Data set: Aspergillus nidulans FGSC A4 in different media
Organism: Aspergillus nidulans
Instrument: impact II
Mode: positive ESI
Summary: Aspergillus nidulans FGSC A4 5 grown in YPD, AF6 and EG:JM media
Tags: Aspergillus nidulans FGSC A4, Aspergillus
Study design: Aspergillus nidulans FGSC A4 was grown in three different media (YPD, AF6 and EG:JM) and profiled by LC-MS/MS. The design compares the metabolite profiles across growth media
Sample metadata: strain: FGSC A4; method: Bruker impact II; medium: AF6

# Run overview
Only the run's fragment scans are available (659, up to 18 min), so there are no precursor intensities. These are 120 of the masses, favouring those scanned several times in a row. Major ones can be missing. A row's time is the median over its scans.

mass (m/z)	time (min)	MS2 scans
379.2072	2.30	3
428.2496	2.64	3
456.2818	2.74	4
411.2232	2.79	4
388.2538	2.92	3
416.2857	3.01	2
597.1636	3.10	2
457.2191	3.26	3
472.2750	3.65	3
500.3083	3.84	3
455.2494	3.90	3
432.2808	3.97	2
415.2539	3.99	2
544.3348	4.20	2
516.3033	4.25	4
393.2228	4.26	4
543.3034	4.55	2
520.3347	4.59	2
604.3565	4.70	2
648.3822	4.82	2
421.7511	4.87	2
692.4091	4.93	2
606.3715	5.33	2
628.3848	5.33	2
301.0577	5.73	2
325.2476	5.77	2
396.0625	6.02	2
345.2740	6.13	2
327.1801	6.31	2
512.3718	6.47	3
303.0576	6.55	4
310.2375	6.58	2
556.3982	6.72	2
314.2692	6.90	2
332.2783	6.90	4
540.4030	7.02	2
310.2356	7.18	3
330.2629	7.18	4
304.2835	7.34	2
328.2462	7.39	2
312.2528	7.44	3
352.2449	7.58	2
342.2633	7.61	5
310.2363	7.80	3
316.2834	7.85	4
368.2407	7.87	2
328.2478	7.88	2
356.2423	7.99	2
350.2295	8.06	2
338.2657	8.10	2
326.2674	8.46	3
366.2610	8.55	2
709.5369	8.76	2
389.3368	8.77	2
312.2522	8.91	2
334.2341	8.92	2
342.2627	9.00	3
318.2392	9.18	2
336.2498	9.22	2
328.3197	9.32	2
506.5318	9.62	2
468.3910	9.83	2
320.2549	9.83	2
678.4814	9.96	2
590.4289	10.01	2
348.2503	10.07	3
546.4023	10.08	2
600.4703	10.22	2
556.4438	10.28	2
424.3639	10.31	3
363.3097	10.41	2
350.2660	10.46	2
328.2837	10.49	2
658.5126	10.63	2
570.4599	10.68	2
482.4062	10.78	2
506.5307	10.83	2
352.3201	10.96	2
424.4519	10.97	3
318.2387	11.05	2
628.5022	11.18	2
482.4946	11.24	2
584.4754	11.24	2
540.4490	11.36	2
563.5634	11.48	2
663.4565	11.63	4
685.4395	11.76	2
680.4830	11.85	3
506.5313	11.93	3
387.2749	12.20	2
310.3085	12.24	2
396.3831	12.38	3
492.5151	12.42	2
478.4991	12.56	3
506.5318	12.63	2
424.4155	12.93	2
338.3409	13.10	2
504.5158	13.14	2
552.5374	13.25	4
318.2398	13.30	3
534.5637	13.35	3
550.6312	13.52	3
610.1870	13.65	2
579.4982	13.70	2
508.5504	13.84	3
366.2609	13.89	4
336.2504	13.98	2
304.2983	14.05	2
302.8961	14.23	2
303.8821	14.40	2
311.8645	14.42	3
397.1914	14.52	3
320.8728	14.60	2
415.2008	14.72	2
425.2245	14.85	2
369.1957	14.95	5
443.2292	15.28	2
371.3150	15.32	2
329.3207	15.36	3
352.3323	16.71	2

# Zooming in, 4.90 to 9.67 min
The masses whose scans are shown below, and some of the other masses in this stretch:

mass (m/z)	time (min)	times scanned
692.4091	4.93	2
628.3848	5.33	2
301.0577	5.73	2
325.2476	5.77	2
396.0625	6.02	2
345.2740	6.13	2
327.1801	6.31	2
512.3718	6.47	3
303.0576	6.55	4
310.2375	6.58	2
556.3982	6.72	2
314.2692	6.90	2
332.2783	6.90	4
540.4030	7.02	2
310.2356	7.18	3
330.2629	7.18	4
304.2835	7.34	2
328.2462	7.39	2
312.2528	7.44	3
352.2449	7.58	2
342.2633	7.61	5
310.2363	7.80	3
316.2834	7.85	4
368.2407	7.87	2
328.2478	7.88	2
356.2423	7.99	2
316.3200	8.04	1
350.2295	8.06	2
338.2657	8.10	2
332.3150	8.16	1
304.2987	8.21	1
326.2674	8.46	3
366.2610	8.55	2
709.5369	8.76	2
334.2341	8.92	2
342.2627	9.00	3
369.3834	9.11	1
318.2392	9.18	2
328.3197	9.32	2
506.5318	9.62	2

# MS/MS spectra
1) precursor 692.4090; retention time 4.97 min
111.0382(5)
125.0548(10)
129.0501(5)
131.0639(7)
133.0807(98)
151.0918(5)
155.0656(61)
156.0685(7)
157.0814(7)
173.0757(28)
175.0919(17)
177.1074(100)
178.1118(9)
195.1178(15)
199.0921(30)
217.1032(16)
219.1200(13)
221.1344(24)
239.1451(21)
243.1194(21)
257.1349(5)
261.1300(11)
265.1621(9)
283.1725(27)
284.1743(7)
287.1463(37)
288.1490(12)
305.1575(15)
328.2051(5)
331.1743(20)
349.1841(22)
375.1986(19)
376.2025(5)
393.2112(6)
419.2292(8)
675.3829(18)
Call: Best ion formula, uncertain: C30H62NO16+. Much of the strong signal is not assigned to this ion.

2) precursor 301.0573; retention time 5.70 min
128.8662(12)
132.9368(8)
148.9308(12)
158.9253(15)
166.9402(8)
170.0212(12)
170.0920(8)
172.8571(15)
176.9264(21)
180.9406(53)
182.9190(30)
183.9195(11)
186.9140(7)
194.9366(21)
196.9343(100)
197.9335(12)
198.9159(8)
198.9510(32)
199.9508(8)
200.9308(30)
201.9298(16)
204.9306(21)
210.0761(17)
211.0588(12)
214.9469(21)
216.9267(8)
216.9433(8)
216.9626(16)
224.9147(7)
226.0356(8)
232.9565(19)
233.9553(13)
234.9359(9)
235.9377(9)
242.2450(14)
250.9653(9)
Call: Reads as inorganic or metal-containing ion. (p = 0.65)

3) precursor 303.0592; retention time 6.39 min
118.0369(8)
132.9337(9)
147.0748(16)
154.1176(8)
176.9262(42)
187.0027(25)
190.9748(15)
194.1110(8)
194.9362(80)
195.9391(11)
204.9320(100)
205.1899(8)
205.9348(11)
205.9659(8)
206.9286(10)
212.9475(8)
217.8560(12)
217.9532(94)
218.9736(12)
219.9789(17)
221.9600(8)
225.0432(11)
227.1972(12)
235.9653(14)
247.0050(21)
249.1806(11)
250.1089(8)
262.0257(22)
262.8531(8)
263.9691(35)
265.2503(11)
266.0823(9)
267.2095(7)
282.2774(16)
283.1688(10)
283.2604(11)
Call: Reads as inorganic or metal-containing ion. A better scan would help confirm this. (p = 0.78)

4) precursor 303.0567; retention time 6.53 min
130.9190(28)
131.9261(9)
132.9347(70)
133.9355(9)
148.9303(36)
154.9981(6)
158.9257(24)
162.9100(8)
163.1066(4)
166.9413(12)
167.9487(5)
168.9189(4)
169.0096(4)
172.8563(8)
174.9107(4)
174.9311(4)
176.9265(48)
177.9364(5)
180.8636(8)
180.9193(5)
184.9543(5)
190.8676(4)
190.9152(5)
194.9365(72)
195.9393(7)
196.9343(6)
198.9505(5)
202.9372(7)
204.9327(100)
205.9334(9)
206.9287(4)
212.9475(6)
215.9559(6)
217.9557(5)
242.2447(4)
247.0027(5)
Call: Reads as inorganic or metal-containing ion. (p = 0.80)

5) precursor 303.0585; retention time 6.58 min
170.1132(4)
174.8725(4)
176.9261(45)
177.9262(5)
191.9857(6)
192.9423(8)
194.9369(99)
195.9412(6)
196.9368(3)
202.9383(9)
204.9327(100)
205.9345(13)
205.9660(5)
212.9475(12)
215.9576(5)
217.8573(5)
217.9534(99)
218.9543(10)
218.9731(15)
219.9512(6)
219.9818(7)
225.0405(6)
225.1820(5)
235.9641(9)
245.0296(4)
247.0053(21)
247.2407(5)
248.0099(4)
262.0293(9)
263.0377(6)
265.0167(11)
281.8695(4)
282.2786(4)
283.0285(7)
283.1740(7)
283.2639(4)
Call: Reads as inorganic or metal-containing ion. (p = 0.80)

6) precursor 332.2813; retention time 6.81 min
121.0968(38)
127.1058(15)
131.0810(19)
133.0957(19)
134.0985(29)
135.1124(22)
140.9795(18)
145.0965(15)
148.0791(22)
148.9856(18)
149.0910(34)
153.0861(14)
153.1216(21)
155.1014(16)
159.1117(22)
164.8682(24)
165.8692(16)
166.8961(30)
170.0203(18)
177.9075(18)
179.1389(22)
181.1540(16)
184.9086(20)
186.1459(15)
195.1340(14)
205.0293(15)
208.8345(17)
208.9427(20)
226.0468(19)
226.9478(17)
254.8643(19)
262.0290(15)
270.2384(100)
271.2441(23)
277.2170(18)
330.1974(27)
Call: Best ion formula, uncertain: C18H38NO4+. A better scan would help confirm this. Much of the strong signal is not assigned to this ion.

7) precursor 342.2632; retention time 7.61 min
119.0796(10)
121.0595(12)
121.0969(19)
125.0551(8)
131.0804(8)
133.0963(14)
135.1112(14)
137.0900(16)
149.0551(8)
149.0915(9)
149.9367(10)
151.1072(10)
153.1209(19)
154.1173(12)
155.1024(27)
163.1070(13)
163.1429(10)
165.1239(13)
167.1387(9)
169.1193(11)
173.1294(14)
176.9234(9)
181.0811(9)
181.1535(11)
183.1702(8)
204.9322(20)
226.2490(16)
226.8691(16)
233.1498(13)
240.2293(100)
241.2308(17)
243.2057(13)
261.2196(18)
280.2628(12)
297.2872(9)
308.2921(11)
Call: Best ion formula, uncertain: C19H36NO4+. Much of the strong signal is not assigned to this ion.

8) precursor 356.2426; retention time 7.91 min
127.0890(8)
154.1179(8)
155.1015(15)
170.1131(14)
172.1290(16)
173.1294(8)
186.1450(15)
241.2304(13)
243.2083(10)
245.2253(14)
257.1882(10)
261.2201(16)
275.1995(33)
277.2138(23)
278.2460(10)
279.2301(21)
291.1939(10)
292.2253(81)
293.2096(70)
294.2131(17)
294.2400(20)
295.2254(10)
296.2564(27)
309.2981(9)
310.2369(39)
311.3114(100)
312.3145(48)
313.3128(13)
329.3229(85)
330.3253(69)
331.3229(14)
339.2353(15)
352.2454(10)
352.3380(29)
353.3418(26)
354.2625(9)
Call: Best ion formula, uncertain: C19H34NO5+. A better scan would help confirm this. Much of the strong signal is not assigned to this ion.

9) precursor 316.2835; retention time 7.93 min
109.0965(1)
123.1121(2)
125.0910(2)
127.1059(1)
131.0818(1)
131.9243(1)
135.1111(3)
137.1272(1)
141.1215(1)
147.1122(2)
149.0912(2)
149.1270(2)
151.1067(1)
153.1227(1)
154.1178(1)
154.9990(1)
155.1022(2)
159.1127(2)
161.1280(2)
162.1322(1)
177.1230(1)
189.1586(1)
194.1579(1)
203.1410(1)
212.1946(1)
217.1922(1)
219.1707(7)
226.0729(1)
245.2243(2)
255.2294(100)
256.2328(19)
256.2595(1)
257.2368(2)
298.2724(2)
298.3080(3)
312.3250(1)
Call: Best ion formula, uncertain: C18H38NO3+.

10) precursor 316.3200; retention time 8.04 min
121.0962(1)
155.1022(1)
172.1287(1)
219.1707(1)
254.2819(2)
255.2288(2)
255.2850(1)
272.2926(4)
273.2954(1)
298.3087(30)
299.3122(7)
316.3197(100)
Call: Best ion formula, uncertain: C19H42NO2+.

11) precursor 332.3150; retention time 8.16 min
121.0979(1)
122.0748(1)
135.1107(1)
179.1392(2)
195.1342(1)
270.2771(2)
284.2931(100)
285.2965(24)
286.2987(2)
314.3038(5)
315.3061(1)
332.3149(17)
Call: Best ion formula, uncertain: C19H42NO3+.

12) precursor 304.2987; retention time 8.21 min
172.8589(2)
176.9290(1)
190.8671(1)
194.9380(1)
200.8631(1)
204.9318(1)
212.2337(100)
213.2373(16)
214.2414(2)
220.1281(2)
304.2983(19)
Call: Best ion formula, uncertain: C21H38N+. A better scan would help confirm this. Much of the strong signal is not assigned to this ion.

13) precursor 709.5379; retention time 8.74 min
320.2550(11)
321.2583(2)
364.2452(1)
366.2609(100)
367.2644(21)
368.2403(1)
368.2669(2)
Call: Best ion formula, uncertain: C38H74N2NaO8+. (p = 0.54).
Annotated peaks:
320.2550: C18H35NNaO2+
366.2609: C19H37NNaO4+

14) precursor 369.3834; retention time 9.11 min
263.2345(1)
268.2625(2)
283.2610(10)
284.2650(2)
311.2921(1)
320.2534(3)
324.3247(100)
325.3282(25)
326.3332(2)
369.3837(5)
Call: Composition C23H49N2O+; not identified further.

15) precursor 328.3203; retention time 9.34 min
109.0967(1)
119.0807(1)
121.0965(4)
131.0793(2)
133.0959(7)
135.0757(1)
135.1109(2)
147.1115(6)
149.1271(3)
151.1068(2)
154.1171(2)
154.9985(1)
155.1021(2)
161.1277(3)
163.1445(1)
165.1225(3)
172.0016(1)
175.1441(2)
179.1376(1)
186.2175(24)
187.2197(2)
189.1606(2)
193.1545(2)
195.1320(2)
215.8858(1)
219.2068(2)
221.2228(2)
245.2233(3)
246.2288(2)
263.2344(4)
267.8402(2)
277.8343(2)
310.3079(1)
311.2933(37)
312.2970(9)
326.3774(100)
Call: Best ion formula, uncertain: C20H42NO2+. Much of the strong signal is not assigned to this ion.

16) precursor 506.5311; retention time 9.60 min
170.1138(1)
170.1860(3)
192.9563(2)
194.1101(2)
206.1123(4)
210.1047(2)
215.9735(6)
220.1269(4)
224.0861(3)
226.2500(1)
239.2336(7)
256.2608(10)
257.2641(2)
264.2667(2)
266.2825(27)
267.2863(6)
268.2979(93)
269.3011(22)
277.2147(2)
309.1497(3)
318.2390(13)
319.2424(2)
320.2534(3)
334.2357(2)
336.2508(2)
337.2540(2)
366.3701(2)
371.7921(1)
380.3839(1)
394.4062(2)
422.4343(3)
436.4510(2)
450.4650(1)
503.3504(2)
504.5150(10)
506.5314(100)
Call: Best ion formula, uncertain: C34H68NO+.

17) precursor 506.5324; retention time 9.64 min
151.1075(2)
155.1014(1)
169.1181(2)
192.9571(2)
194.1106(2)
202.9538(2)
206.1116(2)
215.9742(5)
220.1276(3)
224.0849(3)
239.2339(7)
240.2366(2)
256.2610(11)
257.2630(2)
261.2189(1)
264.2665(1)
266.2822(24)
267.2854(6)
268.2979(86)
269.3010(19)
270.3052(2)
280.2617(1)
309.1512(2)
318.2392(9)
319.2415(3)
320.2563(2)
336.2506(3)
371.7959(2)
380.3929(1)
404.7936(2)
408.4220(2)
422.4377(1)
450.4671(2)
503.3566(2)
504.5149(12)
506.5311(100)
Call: Best ion formula, uncertain: C34H68NO+.

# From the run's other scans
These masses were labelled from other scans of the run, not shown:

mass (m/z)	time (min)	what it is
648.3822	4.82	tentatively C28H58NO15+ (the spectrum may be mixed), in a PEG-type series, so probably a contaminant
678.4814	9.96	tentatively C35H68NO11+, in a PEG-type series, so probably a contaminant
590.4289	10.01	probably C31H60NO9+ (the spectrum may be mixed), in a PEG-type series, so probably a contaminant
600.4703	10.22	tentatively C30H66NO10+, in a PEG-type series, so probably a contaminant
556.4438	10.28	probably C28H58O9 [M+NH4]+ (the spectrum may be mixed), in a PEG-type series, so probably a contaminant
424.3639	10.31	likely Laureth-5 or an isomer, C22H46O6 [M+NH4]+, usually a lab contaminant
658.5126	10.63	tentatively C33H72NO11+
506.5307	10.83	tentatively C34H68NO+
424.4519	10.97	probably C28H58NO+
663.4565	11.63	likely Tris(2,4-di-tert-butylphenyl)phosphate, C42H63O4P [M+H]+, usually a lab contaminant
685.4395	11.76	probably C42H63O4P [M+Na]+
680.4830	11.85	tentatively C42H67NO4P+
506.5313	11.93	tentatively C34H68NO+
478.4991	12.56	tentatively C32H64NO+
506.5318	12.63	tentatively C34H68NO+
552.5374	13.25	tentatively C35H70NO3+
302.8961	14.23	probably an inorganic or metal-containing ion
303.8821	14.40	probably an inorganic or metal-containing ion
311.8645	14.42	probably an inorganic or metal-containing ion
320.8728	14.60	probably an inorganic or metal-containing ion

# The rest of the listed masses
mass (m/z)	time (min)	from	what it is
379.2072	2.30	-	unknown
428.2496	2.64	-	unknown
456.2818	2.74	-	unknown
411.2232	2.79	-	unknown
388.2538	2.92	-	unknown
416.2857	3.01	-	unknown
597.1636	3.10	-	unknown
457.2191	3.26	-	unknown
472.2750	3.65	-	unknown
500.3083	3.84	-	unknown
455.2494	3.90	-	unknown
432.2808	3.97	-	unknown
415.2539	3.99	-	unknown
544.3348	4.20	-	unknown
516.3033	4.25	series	likely an ethoxylated polymer, one of a series with steps of C2H4O
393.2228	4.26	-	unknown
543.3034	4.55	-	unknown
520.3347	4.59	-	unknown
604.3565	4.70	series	likely an ethoxylated polymer, one of a series with steps of C2H4O
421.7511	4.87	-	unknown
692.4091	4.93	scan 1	tentatively C30H62NO16+ (the spectrum may be mixed), in a PEG-type series, so probably a contaminant
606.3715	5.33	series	likely an ethoxylated polymer, one of a series with steps of C2H4O
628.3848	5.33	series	likely an ethoxylated polymer, one of a series with steps of C2H4O
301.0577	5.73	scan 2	probably an inorganic or metal-containing ion
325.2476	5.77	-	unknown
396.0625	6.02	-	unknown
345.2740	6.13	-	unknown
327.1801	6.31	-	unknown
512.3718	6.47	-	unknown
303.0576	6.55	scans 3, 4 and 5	probably an inorganic or metal-containing ion
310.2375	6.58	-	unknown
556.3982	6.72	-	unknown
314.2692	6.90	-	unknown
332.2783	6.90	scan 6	tentatively C18H38NO4+ (the spectrum may be mixed)
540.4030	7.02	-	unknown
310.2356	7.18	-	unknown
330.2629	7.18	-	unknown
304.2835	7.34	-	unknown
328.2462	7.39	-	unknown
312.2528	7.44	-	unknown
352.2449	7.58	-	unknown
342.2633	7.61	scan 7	tentatively C19H36NO4+ (the spectrum may be mixed)
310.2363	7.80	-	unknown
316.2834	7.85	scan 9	tentatively C18H38NO3+
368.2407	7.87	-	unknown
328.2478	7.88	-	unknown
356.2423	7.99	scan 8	tentatively C19H34NO5+ (the spectrum may be mixed)
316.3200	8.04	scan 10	tentatively C19H42NO2+
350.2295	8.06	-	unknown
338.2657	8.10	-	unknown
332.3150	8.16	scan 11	tentatively C19H42NO3+
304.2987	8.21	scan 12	tentatively C21H38N+ (the spectrum may be mixed)
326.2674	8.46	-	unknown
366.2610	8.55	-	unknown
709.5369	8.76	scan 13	tentatively C38H74N2NaO8+
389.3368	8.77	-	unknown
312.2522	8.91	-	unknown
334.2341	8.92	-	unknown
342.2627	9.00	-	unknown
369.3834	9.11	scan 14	probably C23H49N2O+
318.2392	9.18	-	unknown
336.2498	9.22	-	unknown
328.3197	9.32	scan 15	tentatively C20H42NO2+ (the spectrum may be mixed)
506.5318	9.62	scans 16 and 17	tentatively C34H68NO+
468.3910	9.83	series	likely an ethoxylated polymer, one of a series with steps of C2H4O
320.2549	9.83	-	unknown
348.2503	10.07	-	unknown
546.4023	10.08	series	likely an ethoxylated polymer, one of a series with steps of C2H4O
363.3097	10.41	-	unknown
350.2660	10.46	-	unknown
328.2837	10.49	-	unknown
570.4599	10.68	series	likely an ethoxylated polymer, one of a series with steps of C2H4O
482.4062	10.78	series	likely an ethoxylated polymer, one of a series with steps of C2H4O
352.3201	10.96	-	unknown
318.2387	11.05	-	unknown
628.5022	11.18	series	likely an ethoxylated polymer, one of a series with steps of C2H4O
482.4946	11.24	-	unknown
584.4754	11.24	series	likely an ethoxylated polymer, one of a series with steps of C2H4O
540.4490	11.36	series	likely an ethoxylated polymer, one of a series with steps of C2H4O
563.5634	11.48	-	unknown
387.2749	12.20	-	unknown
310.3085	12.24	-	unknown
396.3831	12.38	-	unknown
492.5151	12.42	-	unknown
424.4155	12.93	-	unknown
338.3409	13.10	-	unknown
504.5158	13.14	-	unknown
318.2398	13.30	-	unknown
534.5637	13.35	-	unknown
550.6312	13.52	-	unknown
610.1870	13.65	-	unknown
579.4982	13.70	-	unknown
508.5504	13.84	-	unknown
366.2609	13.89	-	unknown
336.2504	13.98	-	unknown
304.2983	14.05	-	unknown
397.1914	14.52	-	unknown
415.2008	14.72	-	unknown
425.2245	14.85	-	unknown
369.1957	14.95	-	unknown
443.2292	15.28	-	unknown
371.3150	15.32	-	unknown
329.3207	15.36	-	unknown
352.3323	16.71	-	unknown